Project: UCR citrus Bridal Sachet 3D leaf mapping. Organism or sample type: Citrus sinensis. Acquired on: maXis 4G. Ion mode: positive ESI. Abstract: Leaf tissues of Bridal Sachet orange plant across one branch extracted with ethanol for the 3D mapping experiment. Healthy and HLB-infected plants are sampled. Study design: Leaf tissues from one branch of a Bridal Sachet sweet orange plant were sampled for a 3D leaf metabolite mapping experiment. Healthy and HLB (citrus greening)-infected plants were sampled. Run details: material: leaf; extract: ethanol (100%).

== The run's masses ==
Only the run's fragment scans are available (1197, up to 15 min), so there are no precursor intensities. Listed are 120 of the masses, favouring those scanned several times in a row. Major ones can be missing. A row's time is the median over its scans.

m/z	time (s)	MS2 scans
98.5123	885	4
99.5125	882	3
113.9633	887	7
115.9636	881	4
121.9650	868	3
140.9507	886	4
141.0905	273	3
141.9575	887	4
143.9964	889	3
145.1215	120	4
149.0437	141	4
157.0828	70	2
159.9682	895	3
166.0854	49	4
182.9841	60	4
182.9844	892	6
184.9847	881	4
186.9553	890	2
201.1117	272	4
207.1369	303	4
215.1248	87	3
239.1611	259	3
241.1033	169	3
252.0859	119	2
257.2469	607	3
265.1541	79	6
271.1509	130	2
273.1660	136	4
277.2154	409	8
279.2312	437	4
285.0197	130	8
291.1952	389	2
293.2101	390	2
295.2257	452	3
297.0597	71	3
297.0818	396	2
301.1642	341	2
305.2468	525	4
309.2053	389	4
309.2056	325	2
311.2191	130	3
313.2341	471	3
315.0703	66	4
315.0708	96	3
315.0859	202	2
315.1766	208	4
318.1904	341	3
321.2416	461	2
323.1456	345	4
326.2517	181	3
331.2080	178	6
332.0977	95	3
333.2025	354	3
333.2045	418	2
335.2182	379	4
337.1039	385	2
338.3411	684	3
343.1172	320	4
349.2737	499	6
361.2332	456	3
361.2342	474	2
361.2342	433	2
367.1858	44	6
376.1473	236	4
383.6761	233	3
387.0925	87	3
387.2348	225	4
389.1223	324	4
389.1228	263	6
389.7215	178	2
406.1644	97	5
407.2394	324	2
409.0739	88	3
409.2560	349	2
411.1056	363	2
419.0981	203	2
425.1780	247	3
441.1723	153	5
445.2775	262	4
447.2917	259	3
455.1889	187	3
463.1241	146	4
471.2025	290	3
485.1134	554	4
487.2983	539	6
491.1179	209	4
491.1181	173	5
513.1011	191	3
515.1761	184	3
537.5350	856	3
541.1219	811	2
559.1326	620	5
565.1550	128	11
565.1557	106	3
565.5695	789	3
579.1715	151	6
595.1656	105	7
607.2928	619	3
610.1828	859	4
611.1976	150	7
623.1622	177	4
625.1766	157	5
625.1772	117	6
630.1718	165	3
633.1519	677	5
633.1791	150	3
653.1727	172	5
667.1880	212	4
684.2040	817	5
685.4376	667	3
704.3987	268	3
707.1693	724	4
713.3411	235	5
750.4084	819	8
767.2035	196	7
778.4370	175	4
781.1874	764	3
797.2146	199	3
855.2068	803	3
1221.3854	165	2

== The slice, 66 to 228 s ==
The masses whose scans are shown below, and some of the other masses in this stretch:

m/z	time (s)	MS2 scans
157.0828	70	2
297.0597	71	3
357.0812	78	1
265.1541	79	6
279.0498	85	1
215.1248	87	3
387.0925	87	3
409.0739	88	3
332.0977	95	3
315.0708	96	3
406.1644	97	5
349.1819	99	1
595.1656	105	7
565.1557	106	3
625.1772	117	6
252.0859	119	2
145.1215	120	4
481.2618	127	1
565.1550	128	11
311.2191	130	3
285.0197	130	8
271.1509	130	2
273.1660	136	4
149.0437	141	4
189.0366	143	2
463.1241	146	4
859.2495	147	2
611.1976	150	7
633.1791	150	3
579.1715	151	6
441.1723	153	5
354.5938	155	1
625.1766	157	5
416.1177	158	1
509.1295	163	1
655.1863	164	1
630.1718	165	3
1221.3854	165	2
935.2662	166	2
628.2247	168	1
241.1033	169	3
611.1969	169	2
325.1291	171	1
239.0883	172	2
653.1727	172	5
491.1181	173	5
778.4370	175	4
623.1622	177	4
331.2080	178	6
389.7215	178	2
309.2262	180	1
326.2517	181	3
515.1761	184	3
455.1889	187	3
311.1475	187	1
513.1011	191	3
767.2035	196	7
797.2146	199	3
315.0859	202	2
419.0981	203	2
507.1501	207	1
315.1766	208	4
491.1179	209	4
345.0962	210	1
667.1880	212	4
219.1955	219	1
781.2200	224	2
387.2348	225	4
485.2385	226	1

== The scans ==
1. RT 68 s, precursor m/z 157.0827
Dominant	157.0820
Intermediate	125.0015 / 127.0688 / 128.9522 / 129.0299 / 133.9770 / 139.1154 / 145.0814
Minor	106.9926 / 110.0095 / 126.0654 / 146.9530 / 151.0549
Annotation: Tentative composition C6H14NaO3+. The call may need more than this one scan.

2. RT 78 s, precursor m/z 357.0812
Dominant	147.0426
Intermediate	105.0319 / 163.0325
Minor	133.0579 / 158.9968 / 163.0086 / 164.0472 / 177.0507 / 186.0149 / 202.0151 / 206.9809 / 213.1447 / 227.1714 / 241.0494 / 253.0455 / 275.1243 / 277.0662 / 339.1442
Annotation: [M+H]+ of C15H16O10, probably Coumaroyl + C6H9O8, O=C(C=Cc1ccc(O)cc1)OC(C(=O)O)C(O)C(O)C(O)C(=O)O. A better scan would help confirm this. (p = 0.75).
Structure candidates for C15H16O10 [M+H]+, most likely first:
- 0.75 Coumaroyl + C6H9O8, O=C(C=Cc1ccc(O)cc1)OC(C(=O)O)C(O)C(O)C(O)C(=O)O
- 0.25 other
Peaks:
- m/z 241.0494 C14H9O4+
- m/z 147.0426 C9H7O2+ coumaroyl acylium
- m/z 105.0319 C7H5O+

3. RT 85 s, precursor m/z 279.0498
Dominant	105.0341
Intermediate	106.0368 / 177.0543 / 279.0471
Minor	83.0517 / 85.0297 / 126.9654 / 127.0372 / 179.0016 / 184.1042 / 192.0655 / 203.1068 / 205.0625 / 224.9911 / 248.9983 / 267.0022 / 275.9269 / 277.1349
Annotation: Tentative composition C13H11O7+. This ion alone may not settle the call. (p = 0.71).
Peaks:
- m/z 279.0471 C13H11O7+ precursor
- m/z 177.0543 C10H9O3+ (C3H2O4 lost)
- m/z 127.0372 C6H7O3+ (C7H4O4 lost)
- m/z 105.0341 C7H5O+ (C6H6O6 lost)

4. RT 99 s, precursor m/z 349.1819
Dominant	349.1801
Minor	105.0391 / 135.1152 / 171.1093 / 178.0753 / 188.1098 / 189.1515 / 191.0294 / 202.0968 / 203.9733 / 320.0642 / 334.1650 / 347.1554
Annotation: Composition C14H30NaO8+; not identified further. This ion alone may not settle the call.

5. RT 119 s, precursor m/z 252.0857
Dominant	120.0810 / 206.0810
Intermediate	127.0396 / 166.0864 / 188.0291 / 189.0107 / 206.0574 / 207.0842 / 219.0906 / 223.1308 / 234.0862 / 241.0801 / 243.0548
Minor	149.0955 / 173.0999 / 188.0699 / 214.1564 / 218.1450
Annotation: Tentative composition C12H14NO5+. (p = 0.81).
Structure candidates for C12H13NO5 [M+H]+, most likely first:
- 0.09 n-carboxyacetyl-d-phenylalanine, O=C(O)CC(=O)NC(Cc1ccccc1)C(=O)O
- 0.04 O=C(CO)C(=O)NC(Cc1ccccc1)C(=O)O (in silico)
- 0.87 other
Peaks:
- m/z 206.0810 C11H12NO3+ (CH2O2 lost)
- m/z 188.0699 C11H10NO2+ (CH2O2 + H2O lost)
- m/z 166.0864 C9H12NO2+ (C3H2O3 lost)
- m/z 149.0955 C10H13O+ (C2HNO4 lost)
- m/z 127.0396 C6H7O3+ (C6H7NO2 lost)
- m/z 120.0810 C8H10N+ (C4H4O5 lost)

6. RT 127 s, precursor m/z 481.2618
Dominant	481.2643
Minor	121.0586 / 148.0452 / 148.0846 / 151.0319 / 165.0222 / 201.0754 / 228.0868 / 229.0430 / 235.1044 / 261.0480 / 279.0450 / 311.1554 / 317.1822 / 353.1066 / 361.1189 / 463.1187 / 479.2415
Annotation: Tentative composition C20H42NaO11+. This ion alone may not settle the call.

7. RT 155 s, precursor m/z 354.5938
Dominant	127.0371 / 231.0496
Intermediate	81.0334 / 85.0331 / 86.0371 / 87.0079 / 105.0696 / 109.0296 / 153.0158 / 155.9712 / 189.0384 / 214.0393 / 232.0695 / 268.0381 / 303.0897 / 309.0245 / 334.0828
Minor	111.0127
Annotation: No confident formula. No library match.

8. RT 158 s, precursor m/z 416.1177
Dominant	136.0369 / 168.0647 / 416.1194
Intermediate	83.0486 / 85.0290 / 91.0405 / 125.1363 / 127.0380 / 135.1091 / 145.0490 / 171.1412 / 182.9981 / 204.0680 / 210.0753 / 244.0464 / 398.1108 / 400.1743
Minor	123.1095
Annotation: Ion C17H22NO11+, likely [M+H]+ of C17H21NO11; structure open. A better scan would help confirm this. (p = 0.92).
Peaks:
- m/z 416.1194 C17H22NO11+ precursor
- m/z 244.0464 C9H10NO7+ (C8H12O4 lost)
- m/z 210.0753 C10H12NO4+
- m/z 168.0647 C8H10NO3+
- m/z 145.0490 C6H9O4+
- m/z 127.0380 C6H7O3+
- m/z 85.0290 C4H5O2+
- m/z 83.0486 C5H7O+

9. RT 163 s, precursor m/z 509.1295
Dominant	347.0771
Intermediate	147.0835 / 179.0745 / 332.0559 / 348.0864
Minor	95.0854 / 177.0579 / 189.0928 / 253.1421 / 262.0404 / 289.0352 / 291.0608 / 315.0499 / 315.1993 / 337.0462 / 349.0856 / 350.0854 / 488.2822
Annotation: Ion C23H25O13+, likely [M+H]+ of C23H24O13; structure open. (p = 0.73). Class: Flavonoids.
Peaks:
- m/z 347.0771 C17H15O8+ (C6H10O5 lost)
- m/z 315.0499 C16H11O7+ (C7H14O6 lost)
- m/z 289.0352 C14H9O7+
- m/z 95.0854 C7H11+

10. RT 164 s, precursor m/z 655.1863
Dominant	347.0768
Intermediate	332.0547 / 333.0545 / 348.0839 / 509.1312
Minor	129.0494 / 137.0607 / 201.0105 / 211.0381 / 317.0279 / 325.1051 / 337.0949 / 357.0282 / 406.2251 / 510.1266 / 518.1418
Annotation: Composition C29H35O17+; not identified further. (p = 1.00). Class: Flavonoids.
Peaks:
- m/z 509.1312 C23H25O13+ (C6H10O4 lost)
- m/z 347.0768 C17H15O8+
- m/z 317.0279 C15H9O8+

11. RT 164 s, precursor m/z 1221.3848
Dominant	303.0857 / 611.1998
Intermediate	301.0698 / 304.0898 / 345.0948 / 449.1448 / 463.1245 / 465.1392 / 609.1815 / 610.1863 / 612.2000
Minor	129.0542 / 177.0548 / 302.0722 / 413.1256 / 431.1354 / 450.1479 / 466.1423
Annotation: Composition C56H69O30+; not identified further. (p = 1.00). Class: Flavonoids.
Peaks:
- m/z 345.0948 C18H17O7+
- m/z 303.0857 C16H15O6+
- m/z 301.0698 C16H13O6+
- m/z 177.0548 C10H9O3+
- m/z 129.0542 C6H9O3+

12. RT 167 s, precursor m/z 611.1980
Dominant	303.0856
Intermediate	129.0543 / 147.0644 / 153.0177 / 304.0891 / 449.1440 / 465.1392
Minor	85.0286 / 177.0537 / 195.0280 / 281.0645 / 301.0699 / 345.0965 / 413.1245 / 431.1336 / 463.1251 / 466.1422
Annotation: Level 2: Hesperidin | C28H34O15 | [M+H]+ | COc1ccc(C2CC(=O)c3c(O)cc(OC4OC(COC5OC(C)C(O)C(O)C5O)C(O)C(O)C4O)cc3O2)cc1O Could also be Neohesperidin (COc1ccc(C2CC(=O)c3c(O)cc(OC4OC(CO)C(O)C(O)C4OC4OC(C)C(O)C(O)C4O)cc3O2)cc1O). Compound class: Phenylpropanoids and polyketides > Flavonoids.
Peaks:
- m/z 465.1392 C22H25O11+ (C6H10O4 lost)
- m/z 449.1440 C22H25O10+ (C6H10O5 lost)
- m/z 431.1336 C22H23O9+ (C6H12O6 lost)
- m/z 345.0965 C18H17O7+
- m/z 303.0856 C16H15O6+
- m/z 195.0280 C9H7O5+
- m/z 177.0537 C10H9O3+
- m/z 153.0177 C7H5O4+
- m/z 147.0644 C6H11O4+
- m/z 129.0543 C6H9O3+
- m/z 85.0286 C4H5O2+

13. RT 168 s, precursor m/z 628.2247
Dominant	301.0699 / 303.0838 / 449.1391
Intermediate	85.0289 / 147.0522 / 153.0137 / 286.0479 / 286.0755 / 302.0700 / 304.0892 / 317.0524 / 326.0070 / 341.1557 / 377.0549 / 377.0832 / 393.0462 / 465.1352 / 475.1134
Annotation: Appears at about the same time as scan 12, and the two masses fit one molecule, C28H34O15, as [M+H]+ there and [M+NH4]+ here. That would make the ion C28H38NO15+.
Peaks:
- m/z 465.1352 C22H25O11+ (C6H13NO4 lost)
- m/z 449.1391 C22H25O10+ (C6H13NO5 lost)
- m/z 393.0462 C17H13O11+
- m/z 377.0832 C18H17O9+
- m/z 377.0549 C10H17O15+
- m/z 341.1557 C17H25O7+
- m/z 303.0838 C16H15O6+
- m/z 302.0700 C8H16NO11+
- m/z 301.0699 C16H13O6+
- m/z 286.0755 C8H16NO10+
- m/z 85.0289 C4H5O2+

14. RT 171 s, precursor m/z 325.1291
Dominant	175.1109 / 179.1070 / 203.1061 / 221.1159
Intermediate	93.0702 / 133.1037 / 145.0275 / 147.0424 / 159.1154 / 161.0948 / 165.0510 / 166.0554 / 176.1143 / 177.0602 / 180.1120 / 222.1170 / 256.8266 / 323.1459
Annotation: Formula candidates: C17H17N4O3+ 0.24. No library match.

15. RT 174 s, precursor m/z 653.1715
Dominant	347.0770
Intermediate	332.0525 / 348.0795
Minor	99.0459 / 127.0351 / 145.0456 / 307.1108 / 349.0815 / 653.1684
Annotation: Composition C29H33O17+; not identified further. (p = 1.00).
Peaks:
- m/z 653.1684 C29H33O17+ precursor
- m/z 347.0770 C17H15O8+

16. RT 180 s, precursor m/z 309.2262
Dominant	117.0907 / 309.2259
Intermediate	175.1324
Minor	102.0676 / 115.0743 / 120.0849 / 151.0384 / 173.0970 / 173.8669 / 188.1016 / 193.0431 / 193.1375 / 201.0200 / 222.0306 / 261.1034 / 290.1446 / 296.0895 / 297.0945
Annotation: Ion C15H33O6+, likely [M+H]+ of C15H32O6; structure open. A better scan would help confirm this. (p = 0.75).
Structure candidates for C15H32O6 [M+H]+, most likely first:
- 0.22 PPG (5), CC(O)COC(C)COC(C)COC(C)COC(C)CO
- 0.03 CC(O)COC(C)COCC(C)OCC(C)OCC(C)O
- 0.75 other
Peaks:
- m/z 309.2259 C15H33O6+ precursor
- m/z 175.1324 C9H19O3+ (C6H14O3 lost)
- m/z 117.0907 C6H13O2+ (C9H20O4 lost)
- m/z 115.0743 C6H11O2+

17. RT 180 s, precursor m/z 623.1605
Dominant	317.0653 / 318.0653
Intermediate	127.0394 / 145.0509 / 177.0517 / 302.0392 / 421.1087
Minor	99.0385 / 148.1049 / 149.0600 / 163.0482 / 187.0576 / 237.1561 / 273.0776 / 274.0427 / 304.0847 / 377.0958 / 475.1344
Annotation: Composition C28H31O16+; not identified further. (p = 0.95). Class: Flavonoids.
Structure candidates for C28H30O16 [M+H]+, most likely first:
- 0.14 COc1cc(-c2oc3cc(O)cc(O)c3c(=O)c2OC2OC(COC(=O)CC(C)(O)CC(=O)O)C(O)C(O)C2O)ccc1O
- 0.04 COc1cc(-c2oc3cc(O)cc(OC4OC(COC(=O)CC(C)(O)CC(=O)O)C(O)C(O)C4O)c3c(=O)c2O)ccc1O
- 0.82 other
Peaks:
- m/z 475.1344 C27H23O8+
- m/z 421.1087 C20H21O10+
- m/z 317.0653 C16H13O7+
- m/z 187.0576 C8H11O5+
- m/z 149.0600 C9H9O2+
- m/z 127.0394 C6H7O3+

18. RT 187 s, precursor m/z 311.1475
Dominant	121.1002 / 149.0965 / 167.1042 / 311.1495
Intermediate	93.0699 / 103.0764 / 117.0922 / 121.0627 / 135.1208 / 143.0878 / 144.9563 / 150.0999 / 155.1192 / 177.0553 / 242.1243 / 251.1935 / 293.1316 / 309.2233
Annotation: Tentative composition C16H23O6+.

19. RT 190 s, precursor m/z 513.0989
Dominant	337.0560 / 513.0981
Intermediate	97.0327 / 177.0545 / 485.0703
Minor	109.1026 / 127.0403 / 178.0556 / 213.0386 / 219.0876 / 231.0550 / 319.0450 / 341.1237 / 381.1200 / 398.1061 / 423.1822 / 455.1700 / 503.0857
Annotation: Tentative composition C23H22NaO12+.

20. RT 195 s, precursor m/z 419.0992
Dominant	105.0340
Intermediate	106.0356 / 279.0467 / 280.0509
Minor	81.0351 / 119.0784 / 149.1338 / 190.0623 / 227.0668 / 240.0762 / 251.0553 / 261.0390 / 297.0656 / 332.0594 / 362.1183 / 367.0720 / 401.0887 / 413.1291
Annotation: Composition C20H19O10+; not identified further. (p = 0.97). Class: Organooxygen compounds. A better scan would help confirm this.
Peaks:
- m/z 401.0887 C20H17O9+ (H2O lost)
- m/z 279.0467 C13H11O7+ (C7H8O3 lost)
- m/z 261.0390 C13H9O6+ (C7H10O4 lost)
- m/z 251.0553 C12H11O6+ (C8H8O4 lost)
- m/z 105.0340 C7H5O+

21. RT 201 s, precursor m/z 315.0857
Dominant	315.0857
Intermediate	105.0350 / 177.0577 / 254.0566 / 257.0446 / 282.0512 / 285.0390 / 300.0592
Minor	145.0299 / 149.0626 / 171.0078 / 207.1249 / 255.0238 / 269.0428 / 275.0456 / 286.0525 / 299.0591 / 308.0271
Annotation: Ion C17H15O6+, likely [M+H]+ of C17H14O6; structure open. (p = 0.83).
Structure candidates for C17H14O6 [M+H]+, most likely first:
- 0.14 Flavone + 2O + 2MeO, COc1c(-c2ccccc2)oc2c(OC)c(O)cc(O)c2c1=O
- 0.09 5,7-Dihydroxy-3,6-dimethoxyflavone, COc1c(O)cc2oc(-c3ccccc3)c(OC)c(=O)c2c1O
- 0.05 6,7-dihydroxy-2,5-dimethoxy-3-phenylchromen-4-one, COc1oc2cc(O)c(O)c(OC)c2c(=O)c1-c1ccccc1
- 0.04 Gnaphaliin b, COc1cc(O)c2c(=O)c(O)c(-c3ccccc3)oc2c1OC
- 0.68 other
Peaks:
- m/z 315.0857 C17H15O6+ precursor
- m/z 285.0390 C15H9O6+ (C2H6 lost)
- m/z 269.0428 C15H9O5+ (C2H6O lost)
- m/z 257.0446 C14H9O5+ (C3H6O lost)

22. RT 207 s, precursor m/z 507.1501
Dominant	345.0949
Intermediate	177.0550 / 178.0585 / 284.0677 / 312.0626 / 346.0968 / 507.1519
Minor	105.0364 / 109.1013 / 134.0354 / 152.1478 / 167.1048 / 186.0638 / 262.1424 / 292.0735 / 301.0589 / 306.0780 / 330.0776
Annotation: Ion C24H27O12+, likely [M+H]+ of C24H26O12; structure open. (p = 0.81).
Peaks:
- m/z 507.1519 C24H27O12+ precursor
- m/z 345.0949 C18H17O7+ (C6H10O5 lost)
- m/z 177.0550 C10H9O3+
- m/z 167.1048 C10H15O2+
- m/z 109.1013 C8H13+

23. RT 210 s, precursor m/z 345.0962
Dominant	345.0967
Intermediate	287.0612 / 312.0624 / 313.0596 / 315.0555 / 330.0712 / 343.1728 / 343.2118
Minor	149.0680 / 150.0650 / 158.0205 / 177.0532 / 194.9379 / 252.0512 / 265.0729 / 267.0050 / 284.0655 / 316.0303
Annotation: Ion C18H17O7+, likely [M+H]+ of C18H16O7; structure open.

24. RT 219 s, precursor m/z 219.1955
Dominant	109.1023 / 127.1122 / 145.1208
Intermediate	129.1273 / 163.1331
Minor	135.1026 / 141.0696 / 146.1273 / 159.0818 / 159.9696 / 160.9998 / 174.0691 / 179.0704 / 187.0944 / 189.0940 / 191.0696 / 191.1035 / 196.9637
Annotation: Tentative composition C12H27O3+. (p = 0.50).
Peaks:
- m/z 163.1331 C8H19O3+ (C4H8 lost)
- m/z 145.1208 C8H17O2+ (C4H10O lost)
- m/z 135.1026 C6H15O3+ (C6H12 lost)
- m/z 129.1273 C8H17O+ (C4H10O2 lost)
- m/z 109.1023 C8H13+

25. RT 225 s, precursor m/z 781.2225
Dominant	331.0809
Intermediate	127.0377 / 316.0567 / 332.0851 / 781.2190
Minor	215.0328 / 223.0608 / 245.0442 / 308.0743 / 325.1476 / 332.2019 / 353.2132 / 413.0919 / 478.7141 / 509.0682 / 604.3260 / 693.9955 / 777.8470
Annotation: Tentative composition C35H41O20+. A better scan would help confirm this. (p = 0.80).
Peaks:
- m/z 781.2190 C35H41O20+ precursor
- m/z 331.0809 C17H15O7+
- m/z 215.0328 C12H7O4+
- m/z 127.0377 C6H7O3+

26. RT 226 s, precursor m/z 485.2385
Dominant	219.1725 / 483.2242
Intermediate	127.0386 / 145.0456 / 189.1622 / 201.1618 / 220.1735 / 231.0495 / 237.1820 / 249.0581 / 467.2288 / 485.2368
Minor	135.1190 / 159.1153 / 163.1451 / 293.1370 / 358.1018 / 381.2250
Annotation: Tentative composition C24H37O10+. (p = 0.59).
Peaks:
- m/z 485.2368 C24H37O10+ precursor
- m/z 467.2288 C24H35O9+ (H2O lost)
- m/z 381.2250 C21H33O6+ (C3H4O4 lost)
- m/z 293.1370 C16H21O5+ (C8H16O5 lost)
- m/z 249.0581 C9H13O8+
- m/z 237.1820 C15H25O2+
- m/z 231.0495 C9H11O7+
- m/z 219.1725 C15H23O+
- m/z 201.1618 C15H21+
- m/z 189.1622 C14H21+
- m/z 159.1153 C12H15+
- m/z 127.0386 C6H7O3+

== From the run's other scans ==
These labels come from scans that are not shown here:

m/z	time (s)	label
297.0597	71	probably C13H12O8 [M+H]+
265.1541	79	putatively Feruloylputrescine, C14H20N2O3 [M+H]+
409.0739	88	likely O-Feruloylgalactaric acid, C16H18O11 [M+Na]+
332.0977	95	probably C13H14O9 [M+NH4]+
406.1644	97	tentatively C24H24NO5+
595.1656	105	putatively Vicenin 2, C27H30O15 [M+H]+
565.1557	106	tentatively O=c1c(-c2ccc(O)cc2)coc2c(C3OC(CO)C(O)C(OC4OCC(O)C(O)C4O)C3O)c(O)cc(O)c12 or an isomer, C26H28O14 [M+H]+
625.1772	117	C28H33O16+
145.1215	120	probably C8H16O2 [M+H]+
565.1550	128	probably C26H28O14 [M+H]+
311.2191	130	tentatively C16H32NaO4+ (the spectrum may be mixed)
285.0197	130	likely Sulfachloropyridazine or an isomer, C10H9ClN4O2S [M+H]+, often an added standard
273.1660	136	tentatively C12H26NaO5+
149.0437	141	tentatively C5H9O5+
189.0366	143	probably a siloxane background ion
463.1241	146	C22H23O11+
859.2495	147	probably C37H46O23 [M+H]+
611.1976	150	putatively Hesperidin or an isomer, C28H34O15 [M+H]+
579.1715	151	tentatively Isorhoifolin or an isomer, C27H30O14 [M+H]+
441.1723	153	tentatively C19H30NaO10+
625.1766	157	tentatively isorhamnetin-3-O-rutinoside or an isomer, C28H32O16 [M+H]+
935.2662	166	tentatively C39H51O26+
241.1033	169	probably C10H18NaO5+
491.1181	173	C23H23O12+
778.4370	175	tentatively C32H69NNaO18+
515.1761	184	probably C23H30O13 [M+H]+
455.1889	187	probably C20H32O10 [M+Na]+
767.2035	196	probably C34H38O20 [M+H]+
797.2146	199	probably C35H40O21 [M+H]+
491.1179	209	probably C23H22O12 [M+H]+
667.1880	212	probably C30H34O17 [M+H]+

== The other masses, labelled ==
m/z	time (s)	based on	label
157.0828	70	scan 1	tentatively C6H14NaO3+
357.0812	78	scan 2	likely Coumaroyl + C6H9O8, C15H16O10 [M+H]+
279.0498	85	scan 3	tentatively C13H11O7+
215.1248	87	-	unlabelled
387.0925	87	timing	probably [M+H]+ of the molecule that gives 409.0739 (likely O-Feruloylgalactaric acid)
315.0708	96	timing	probably [M+H]+ of the molecule that gives 332.0977 (C13H14O9)
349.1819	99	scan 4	probably C14H30NaO8+
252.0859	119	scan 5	tentatively C12H14NO5+
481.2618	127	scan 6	tentatively C20H42NaO11+
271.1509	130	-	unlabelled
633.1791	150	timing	probably [M+Na]+ of the molecule that gives 611.1976 (putatively Hesperidin or an isomer)
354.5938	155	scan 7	unlabelled
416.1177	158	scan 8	probably C17H21NO11 [M+H]+
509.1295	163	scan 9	probably C23H24O13 [M+H]+
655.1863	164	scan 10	C29H35O17+
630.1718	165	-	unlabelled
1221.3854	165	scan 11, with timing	probably [2M+H]+ of the molecule that gives 611.1969 (putatively Hesperidin or an isomer)
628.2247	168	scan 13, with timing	probably [M+NH4]+ of the molecule that gives 611.1969 (putatively Hesperidin or an isomer)
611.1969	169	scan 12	putatively Hesperidin or an isomer, C28H34O15 [M+H]+
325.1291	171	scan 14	unlabelled
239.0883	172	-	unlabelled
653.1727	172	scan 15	C29H33O17+
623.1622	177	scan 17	C28H31O16+
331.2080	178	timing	probably [M+Na]+ of the molecule that gives 309.2262 (C15H32O6)
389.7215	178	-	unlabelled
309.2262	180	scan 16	probably C15H32O6 [M+H]+
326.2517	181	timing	probably [M+NH4]+ of the molecule that gives 309.2262 (C15H32O6)
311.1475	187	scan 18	tentatively C16H23O6+
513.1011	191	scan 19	tentatively C23H22NaO12+
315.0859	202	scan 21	probably C17H14O6 [M+H]+
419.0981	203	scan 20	probably C20H19O10+
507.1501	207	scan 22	probably C24H26O12 [M+H]+
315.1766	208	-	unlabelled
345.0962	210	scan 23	probably C18H16O7 [M+H]+
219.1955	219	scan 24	tentatively C12H27O3+
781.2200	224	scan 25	tentatively C35H41O20+
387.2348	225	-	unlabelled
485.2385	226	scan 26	tentatively C24H37O10+

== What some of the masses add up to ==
- At 88 s, 2 masses probably come from one molecule, likely O-Feruloylgalactaric acid (C16H18O11): 409.0739 [M+Na]+ and 387.0925 [M+H]+.
- At 95 s, 2 masses probably come from one molecule, C13H14O9: 332.0977 [M+NH4]+ and 315.0708 [M+H]+.
- At 150 s, 2 masses probably come from one molecule, putatively Hesperidin or an isomer (C28H34O15): 611.1976 [M+H]+ and 633.1791 [M+Na]+.
- At 169 s, 3 masses probably come from one molecule, putatively Hesperidin or an isomer (C28H34O15): 611.1969 [M+H]+, 628.2247 [M+NH4]+ and 1221.3854 [2M+H]+.
- At 180 s, 3 masses probably come from one molecule, C15H32O6: 309.2262 [M+H]+, 331.2080 [M+Na]+ and 326.2517 [M+NH4]+.